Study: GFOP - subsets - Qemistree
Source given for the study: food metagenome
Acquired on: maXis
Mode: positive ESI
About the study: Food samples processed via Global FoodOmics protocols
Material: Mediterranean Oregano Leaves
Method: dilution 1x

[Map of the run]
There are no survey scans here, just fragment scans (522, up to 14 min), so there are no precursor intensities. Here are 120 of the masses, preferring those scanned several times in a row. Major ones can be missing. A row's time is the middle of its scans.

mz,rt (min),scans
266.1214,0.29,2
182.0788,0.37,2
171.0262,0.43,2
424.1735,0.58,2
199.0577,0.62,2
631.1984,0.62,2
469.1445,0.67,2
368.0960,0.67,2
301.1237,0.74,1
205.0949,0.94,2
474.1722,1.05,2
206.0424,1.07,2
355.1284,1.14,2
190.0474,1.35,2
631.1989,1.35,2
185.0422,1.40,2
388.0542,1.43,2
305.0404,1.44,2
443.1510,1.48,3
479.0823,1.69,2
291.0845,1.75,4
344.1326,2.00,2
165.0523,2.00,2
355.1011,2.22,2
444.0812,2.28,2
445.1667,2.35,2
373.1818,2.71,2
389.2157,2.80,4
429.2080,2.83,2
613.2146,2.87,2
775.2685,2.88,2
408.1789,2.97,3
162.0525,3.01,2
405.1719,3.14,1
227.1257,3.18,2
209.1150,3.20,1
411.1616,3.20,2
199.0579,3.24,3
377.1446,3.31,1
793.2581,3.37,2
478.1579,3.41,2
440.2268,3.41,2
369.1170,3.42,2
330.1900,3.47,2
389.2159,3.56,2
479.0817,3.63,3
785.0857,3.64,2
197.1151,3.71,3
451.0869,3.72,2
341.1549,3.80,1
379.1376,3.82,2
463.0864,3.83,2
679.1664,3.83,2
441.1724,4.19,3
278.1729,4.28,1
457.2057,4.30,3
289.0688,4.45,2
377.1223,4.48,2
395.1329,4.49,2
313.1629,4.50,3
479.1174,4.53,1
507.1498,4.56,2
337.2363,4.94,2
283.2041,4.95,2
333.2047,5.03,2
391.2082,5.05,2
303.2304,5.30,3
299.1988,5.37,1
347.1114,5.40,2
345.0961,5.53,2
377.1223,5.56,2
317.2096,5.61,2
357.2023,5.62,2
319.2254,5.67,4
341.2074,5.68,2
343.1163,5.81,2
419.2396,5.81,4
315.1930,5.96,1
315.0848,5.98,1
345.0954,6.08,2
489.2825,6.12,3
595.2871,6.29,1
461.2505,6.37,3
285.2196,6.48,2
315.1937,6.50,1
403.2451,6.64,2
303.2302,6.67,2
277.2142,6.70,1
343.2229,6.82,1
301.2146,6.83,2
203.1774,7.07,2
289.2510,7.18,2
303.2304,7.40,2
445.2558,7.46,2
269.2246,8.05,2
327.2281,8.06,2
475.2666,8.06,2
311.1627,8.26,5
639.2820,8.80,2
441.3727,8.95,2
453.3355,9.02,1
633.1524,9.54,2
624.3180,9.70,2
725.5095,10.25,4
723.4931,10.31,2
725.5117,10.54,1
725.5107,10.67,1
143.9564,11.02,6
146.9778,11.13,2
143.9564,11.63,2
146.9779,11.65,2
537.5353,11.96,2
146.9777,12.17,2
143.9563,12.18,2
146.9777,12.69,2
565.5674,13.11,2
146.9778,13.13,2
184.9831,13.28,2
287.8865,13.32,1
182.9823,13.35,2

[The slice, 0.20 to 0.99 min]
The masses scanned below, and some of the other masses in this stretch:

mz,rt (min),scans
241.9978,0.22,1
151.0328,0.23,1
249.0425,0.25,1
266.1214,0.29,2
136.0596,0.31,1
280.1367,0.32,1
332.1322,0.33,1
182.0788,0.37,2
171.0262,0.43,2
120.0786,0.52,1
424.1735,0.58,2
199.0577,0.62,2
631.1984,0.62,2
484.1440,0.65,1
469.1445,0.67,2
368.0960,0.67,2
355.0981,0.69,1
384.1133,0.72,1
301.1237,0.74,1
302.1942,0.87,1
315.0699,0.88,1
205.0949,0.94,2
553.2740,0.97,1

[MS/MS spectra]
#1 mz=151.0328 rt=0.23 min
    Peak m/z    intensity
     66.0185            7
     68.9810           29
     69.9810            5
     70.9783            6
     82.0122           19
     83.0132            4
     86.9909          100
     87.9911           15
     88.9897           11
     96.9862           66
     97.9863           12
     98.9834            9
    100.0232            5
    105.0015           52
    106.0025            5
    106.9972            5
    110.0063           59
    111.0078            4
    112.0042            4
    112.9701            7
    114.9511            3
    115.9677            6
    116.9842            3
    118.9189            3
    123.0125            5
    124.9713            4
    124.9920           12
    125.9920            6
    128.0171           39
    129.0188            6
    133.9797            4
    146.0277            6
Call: Probably not a sample metabolite as such: magnesium adduct ion, MgC5H7N2O2+. Confidence 0.53.

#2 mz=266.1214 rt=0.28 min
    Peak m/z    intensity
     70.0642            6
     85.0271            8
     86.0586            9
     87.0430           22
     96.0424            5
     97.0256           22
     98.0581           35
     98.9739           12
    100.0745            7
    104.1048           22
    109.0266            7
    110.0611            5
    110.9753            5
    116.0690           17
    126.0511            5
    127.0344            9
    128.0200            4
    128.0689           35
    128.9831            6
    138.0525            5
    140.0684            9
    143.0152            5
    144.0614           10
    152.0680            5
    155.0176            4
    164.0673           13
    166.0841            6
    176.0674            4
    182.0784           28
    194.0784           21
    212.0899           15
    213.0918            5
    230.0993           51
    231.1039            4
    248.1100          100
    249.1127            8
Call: Likely formula C10H19NO7 ([M+H]+, ion C10H20NO7+). Confidence 0.95. Class: Carboxylic acids and derivatives.
Peaks: 248.1100 C10H18NO6+ (H2O lost); 230.0993 C10H16NO5+ (2 H2O lost); 212.0899 C10H14NO4+ (3 H2O lost); 194.0784 C10H12NO3+; 182.0784 C9H12NO3+; 176.0674 C10H10NO2+; 166.0841 C9H12NO2+; 164.0673 C9H10NO2+; 152.0680 C8H10NO2+; 140.0684 C7H10NO2+; 138.0525 C7H8NO2+; 128.0689 C6H10NO2+ (C4H10O5 lost); 116.0690 C5H10NO2+ (C5H10O5 lost); 109.0266 C6H5O2+; 104.1048 C5H14NO+ (C5H6O6 lost); 100.0745 C5H10NO+ (C5H10O6 lost); 98.0581 C5H8NO+ (C5H12O6 lost); 97.0256 C5H5O2+; 96.0424 C5H6NO+; 87.0430 C4H7O2+ (C6H13NO5 lost); 86.0586 C4H8NO+ (C6H12O6 lost); 85.0271 C4H5O2+ (C6H15NO5 lost); 70.0642 C4H8N+ (C6H12O7 lost)
Structure candidates for C10H19NO7 [M+H]+, most likely first: 1-[(3-carboxypropyl)amino]-1-deoxy-fructofuranose, O=C(O)CCCNCC1(O)OC(CO)C(O)C1O 0.30; O=C(O)CCCNCC1(O)OCC(O)C(O)C1O 0.09; O=C(O)CCCNC1C(O)OC(CO)C(O)C1O 0.06; O=C(O)CCCNCC(=O)C(O)C(O)C(O)CO 0.04; O=C(O)CCCNCC1OC(O)(CO)C(O)C1O 0.03; other 0.48

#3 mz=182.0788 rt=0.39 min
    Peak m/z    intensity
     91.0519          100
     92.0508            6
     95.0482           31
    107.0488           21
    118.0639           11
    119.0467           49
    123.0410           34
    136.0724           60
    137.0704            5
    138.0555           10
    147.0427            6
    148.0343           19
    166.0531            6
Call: [M+H]+ of C9H11NO3, probably Tyrosine, NC(Cc1ccc(O)cc1)C(=O)O. Confidence 0.90. Class: Carboxylic acids and derivatives.
Peaks: 147.0427 C9H7O2+ (H2O + NH3 lost); 136.0724 C8H10NO+ tyrosine immonium; 123.0410 C7H7O2+ (C2H5NO lost); 119.0467 C8H7O+ (CH5NO2 lost); 118.0639 C8H8N+ (CH2O2 + H2O lost); 107.0488 C7H7O+ hydroxybenzyl; 95.0482 C6H7O+ (C3H5NO2 lost); 91.0519 C7H7+ benzyl/tropylium
Structure candidates for C9H11NO3 [M+H]+, most likely first: Tyrosine, NC(Cc1ccc(O)cc1)C(=O)O 0.90; other 0.10

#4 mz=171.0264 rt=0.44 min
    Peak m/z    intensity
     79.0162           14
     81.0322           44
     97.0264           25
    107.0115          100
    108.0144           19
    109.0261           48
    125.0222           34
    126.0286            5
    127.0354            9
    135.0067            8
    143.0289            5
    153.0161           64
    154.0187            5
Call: Composition C7H7O5+; not identified further. Confidence 0.92.
Peaks: 153.0161 C7H5O4+ (H2O lost); 125.0222 C6H5O3+ (CH2O2 lost); 109.0261 C6H5O2+ (CH2O3 lost); 97.0264 C5H5O2+ (C2H2O3 lost); 81.0322 C5H5O+ (C2H2O4 lost); 79.0162 C5H3O+ (C2H4O4 lost)

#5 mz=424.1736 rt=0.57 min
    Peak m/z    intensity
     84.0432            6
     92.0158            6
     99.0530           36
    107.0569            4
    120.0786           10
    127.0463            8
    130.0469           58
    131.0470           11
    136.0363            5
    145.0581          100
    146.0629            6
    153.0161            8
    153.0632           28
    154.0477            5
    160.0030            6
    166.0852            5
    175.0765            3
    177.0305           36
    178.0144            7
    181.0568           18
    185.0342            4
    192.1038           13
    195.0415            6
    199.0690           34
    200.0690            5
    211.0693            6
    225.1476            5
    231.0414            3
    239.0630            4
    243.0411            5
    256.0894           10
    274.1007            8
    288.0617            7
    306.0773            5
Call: Likely formula C16H29N3O8S ([M+H]+, ion C16H30N3O8S+). Confidence 0.89. Class: Carboxylic acids and derivatives.
Peaks: 306.0773 C15H16NO4S+; 256.0894 C10H14N3O5+; 225.1476 C13H21O3+ (C3H9N3O5S lost); 211.0693 C9H11N2O4+; 199.0690 C8H11N2O4+; 192.1038 C8H18NO2S+; 178.0144 C5H8NO4S+; 166.0852 C9H12NO2+; 160.0030 C5H6NO3S+; 154.0477 C7H8NO3+; 153.0632 C7H9N2O2+; 153.0161 C7H5O4+; 145.0581 C5H9N2O3+; 136.0363 C7H6NO2+; 131.0470 C9H7O+; 130.0469 C5H8NO3+; 120.0786 C8H10N+; 99.0530 C4H7N2O+; 92.0158 C2H6NOS+; 84.0432 C4H6NO+

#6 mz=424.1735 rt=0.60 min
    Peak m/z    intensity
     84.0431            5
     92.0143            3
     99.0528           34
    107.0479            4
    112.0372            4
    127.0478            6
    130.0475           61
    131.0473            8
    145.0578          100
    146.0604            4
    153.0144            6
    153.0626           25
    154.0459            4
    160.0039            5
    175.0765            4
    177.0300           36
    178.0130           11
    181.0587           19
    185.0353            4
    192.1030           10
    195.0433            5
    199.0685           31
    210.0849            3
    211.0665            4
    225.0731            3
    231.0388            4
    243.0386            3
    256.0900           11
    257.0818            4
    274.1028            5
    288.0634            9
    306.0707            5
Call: Likely formula C16H29N3O8S ([M+H]+, ion C16H30N3O8S+). Confidence 0.89. Class: Carboxylic acids and derivatives.
Peaks: 306.0707 C10H16N3O6S+ (C6H14O2 lost); 256.0900 C10H14N3O5+; 199.0685 C8H11N2O4+; 192.1030 C8H18NO2S+; 181.0587 C8H9N2O3+; 175.0765 C8H15O2S+; 160.0039 C5H6NO3S+; 153.0626 C7H9N2O2+; 145.0578 C5H9N2O3+; 131.0473 C9H7O+; 130.0475 C5H8NO3+; 127.0478 C5H7N2O2+; 99.0528 C4H7N2O+; 84.0431 C4H6NO+

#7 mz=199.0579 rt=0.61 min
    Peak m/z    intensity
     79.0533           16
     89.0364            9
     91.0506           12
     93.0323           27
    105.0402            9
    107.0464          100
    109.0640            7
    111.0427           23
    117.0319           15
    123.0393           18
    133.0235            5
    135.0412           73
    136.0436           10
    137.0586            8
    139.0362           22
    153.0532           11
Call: Likely formula C9H10O5 ([M+H]+, ion C9H11O5+). Confidence 0.92.
Peaks: 153.0532 C8H9O3+ (CH2O2 lost); 139.0362 C7H7O3+ (C2H4O2 lost); 137.0586 C8H9O2+ (CH2O3 lost); 135.0412 C8H7O2+ (CH2O2 + H2O lost); 117.0319 C8H5O+; 111.0427 C6H7O2+ (C3H4O3 lost); 109.0640 C7H9O+ (C2H2O4 lost); 107.0464 C7H7O+ (C2H4O4 lost); 93.0323 C6H5O+ (C3H6O4 lost); 89.0364 C7H5+ (C2H6O5 lost); 79.0533 C6H7+ (C3H4O5 lost)
Structure candidates for C9H10O5 [M+H]+, most likely first: Salvianic acid A, O=C(O)C(O)Cc1ccc(O)c(O)c1 0.45; other 0.55

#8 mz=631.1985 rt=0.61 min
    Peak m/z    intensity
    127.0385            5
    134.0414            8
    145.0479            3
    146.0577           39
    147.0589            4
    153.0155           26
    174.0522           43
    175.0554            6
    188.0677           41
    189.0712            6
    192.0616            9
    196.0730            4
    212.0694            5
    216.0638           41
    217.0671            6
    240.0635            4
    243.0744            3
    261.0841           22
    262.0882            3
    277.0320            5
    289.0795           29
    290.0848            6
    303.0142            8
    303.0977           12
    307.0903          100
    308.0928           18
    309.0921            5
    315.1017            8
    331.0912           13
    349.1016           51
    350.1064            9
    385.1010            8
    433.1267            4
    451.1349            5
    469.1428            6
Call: Likely formula C26H34N2O16 ([M+H]+, ion C26H35N2O16+). Confidence 0.97.
Peaks: 385.1010 C12H21N2O12+; 307.0903 C14H15N2O6+; 277.0320 C13H9O7+; 261.0841 C13H13N2O4+; 240.0635 C14H10NO3+; 216.0638 C12H10NO3+; 212.0694 C13H10NO2+; 196.0730 C13H10NO+; 192.0616 C10H10NO3+; 188.0677 C11H10NO2+; 174.0522 C10H8NO2+; 153.0155 C7H5O4+; 146.0577 C9H8NO+; 127.0385 C6H7O3+
Structure candidates for C26H34N2O16 [M+H]+, most likely first: O=C(O)CC(NC(=O)CC1C(=O)N(C2OC(CO)C(OC3OC(CO)C(O)C(O)C3O)C(O)C2O)c2ccccc21)C(=O)O 0.10; O=C(O)CC(NC(=O)Cc1cn(C2OC(CO)C(O)C(O)C2OC2OC(CO)C(O)C(O)C2O)c2cccc(O)c12)C(=O)O (in silico) 0.03; other 0.87

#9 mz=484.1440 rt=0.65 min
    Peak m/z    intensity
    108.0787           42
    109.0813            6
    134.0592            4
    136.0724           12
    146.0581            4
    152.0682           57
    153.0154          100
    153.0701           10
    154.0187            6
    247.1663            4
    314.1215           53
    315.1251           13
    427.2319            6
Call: Likely formula C21H25NO12 ([M+H]+, ion C21H26NO12+). Confidence 0.88.
Peaks: 314.1215 C14H20NO7+ (C7H6O5 lost); 247.1663 C16H23O2+; 153.0154 C7H5O4+; 152.0682 C8H10NO2+; 136.0724 C8H10NO+; 134.0592 C8H8NO+; 108.0787 C7H10N+

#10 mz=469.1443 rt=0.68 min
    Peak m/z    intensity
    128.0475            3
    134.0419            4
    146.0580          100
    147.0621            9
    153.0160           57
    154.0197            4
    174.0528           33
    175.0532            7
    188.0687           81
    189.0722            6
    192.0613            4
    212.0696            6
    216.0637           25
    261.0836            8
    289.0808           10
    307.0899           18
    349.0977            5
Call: Likely formula C20H24N2O11 ([M+H]+, ion C20H25N2O11+). Confidence 0.94.
Peaks: 349.0977 C16H17N2O7+ (C4H8O4 lost); 307.0899 C14H15N2O6+ (C6H10O5 lost); 261.0836 C13H13N2O4+; 216.0637 C12H10NO3+; 212.0696 C13H10NO2+; 188.0687 C11H10NO2+; 174.0528 C10H8NO2+; 153.0160 C7H5O4+; 146.0580 C9H8NO+
Structure candidates for C20H24N2O11 [M+H]+, most likely first: O=C(O)CC(NC(=O)CC1C(=O)N(C2OC(CO)C(O)C(O)C2O)c2ccccc21)C(=O)O 0.18; other 0.82

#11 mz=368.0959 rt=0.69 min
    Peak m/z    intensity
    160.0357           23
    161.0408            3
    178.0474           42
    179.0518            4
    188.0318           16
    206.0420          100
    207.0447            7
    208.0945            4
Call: Likely formula C16H17NO9 ([M+H]+, ion C16H18NO9+). Confidence 0.98.
Peaks: 206.0420 C10H8NO4+ (C6H10O5 lost); 188.0318 C10H6NO3+ (C6H12O6 lost); 178.0474 C9H8NO3+ (C7H10O6 lost)
Structure candidates for C16H17NO9 [M+H]+, most likely first: Xanthurenate-8-O-glucoside, O=C(O)c1cc(O)c2cccc(OC3OC(CO)C(O)C(O)C3O)c2n1 0.16; other 0.84

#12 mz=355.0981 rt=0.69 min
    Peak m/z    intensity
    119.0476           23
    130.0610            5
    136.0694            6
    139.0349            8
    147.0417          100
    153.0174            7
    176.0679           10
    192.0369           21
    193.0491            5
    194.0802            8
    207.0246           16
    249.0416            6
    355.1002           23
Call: Likely formula C16H18O9 ([M+H]+, ion C16H19O9+). Confidence 0.79.
Peaks: 355.1002 precursor; 207.0246 C10H7O5+ (C6H12O4 lost); 193.0491 C10H9O4+ (C6H10O5 lost); 153.0174 C7H5O4+; 147.0417 C9H7O2+; 119.0476 C8H7O+

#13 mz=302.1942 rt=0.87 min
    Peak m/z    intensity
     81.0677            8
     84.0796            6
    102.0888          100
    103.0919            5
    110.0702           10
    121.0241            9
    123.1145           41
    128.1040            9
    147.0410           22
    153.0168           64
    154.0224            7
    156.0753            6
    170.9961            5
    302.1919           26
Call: [M+H]+ of C15H27NO5; best candidate, uncertain: CC1(C)CC(OC(=O)CCC(=O)O)CC(C)(C)N1CCO. Confidence 0.60.
Peaks: 302.1919 precursor; 153.0168 C7H5O4+; 147.0410 C9H7O2+; 128.1040 C7H14NO+ (C8H14O4 lost); 123.1145 C9H15+ (C6H13NO5 lost); 102.0888 C5H12NO+; 84.0796 C5H10N+; 81.0677 C6H9+
Structure candidates for C15H27NO5 [M+H]+, most likely first: CC1(C)CC(OC(=O)CCC(=O)O)CC(C)(C)N1CCO 0.60; CC1(C)CC(O)CC(C)(C)N1CCOC(=O)CCC(=O)O 0.05; CCON1C(C)(C)CC(OC(=O)CCC(=O)O)CC1(C)C 0.04; CC(O)N1C(C)(C)CC(OC(=O)CCC(=O)O)CC1(C)C 0.03; other 0.28

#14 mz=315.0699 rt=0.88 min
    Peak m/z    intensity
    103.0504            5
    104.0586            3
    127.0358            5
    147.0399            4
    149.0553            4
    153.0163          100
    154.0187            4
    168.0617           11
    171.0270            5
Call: Neutral losses: C6H10O5 to 153.0163.

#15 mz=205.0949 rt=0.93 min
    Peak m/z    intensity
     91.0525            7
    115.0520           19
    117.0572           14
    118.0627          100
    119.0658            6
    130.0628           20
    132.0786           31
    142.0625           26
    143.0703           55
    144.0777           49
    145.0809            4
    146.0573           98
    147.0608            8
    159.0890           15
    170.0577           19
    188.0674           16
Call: [M+H]+ of C11H12N2O2, probably Tryptophan, NC(Cc1c[nH]c2ccccc12)C(=O)O. Confidence 0.72. Class: Indoles and derivatives.
Peaks: 188.0674 C11H10NO2+ (NH3 lost); 170.0577 C11H8NO+ (H2O + NH3 lost); 159.0890 C10H11N2+ tryptophan immonium; 146.0573 C9H8NO+ (C2H5NO lost); 144.0777 C10H10N+ (CH3NO2 lost); 142.0625 C10H8N+ (CH5NO2 lost); 132.0786 C9H10N+ (C2H3NO2 lost); 130.0628 C9H8N+ indolylmethyl (quinolinium); 118.0627 C8H8N+ (C3H5NO2 lost); 115.0520 C9H7+ (C2H6N2O2 lost); 91.0525 C7H7+ (C4H6N2O2 lost)
Structure candidates for C11H12N2O2 [M+H]+, most likely first: Tryptophan, NC(Cc1c[nH]c2ccccc12)C(=O)O 0.72; other 0.28

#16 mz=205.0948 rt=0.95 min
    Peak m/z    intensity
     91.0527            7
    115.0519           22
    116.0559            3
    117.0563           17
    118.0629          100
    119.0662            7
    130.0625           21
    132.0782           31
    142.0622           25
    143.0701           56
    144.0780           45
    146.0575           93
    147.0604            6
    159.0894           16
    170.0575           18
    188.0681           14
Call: [M+H]+ of C11H12N2O2, probably Tryptophan, NC(Cc1c[nH]c2ccccc12)C(=O)O. Confidence 0.72. Class: Indoles and derivatives.
Peaks: 188.0681 C11H10NO2+ (NH3 lost); 170.0575 C11H8NO+ (H2O + NH3 lost); 159.0894 C10H11N2+ tryptophan immonium; 146.0575 C9H8NO+ (C2H5NO lost); 144.0780 C10H10N+ (CH3NO2 lost); 142.0622 C10H8N+ (CH5NO2 lost); 132.0782 C9H10N+ (C2H3NO2 lost); 130.0625 C9H8N+ indolylmethyl (quinolinium); 118.0629 C8H8N+ (C3H5NO2 lost); 115.0519 C9H7+ (C2H6N2O2 lost); 91.0527 C7H7+ (C4H6N2O2 lost)
Structure candidates for C11H12N2O2 [M+H]+, most likely first: Tryptophan, NC(Cc1c[nH]c2ccccc12)C(=O)O 0.72; other 0.28

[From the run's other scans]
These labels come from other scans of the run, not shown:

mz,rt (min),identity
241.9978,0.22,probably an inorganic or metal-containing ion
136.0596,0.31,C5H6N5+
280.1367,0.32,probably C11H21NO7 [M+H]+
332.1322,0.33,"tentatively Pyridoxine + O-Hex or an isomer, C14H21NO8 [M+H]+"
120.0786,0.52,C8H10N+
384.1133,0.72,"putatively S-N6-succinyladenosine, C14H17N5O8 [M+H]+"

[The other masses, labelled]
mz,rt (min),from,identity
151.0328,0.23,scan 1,probably a magnesium adduct ion
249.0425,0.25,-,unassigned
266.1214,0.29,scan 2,probably C10H19NO7 [M+H]+
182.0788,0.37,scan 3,"likely Tyrosine, C9H11NO3 [M+H]+"
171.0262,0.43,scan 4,C7H7O5+
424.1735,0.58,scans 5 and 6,probably C16H29N3O8S [M+H]+
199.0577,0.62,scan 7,probably C9H10O5 [M+H]+
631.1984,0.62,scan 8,probably C26H34N2O16 [M+H]+
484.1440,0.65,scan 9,probably C21H25NO12 [M+H]+
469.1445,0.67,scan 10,probably C20H24N2O11 [M+H]+
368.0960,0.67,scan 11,probably C16H17NO9 [M+H]+
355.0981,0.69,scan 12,probably C16H18O9 [M+H]+
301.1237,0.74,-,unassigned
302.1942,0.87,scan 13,"tentatively CC1(C)CC(OC(=O)CCC(=O)O)CC(C)(C)N1CCO, C15H27NO5 [M+H]+, usually a lab contaminant"
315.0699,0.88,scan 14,unassigned
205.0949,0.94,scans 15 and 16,"likely Tryptophan, C11H12N2O2 [M+H]+"
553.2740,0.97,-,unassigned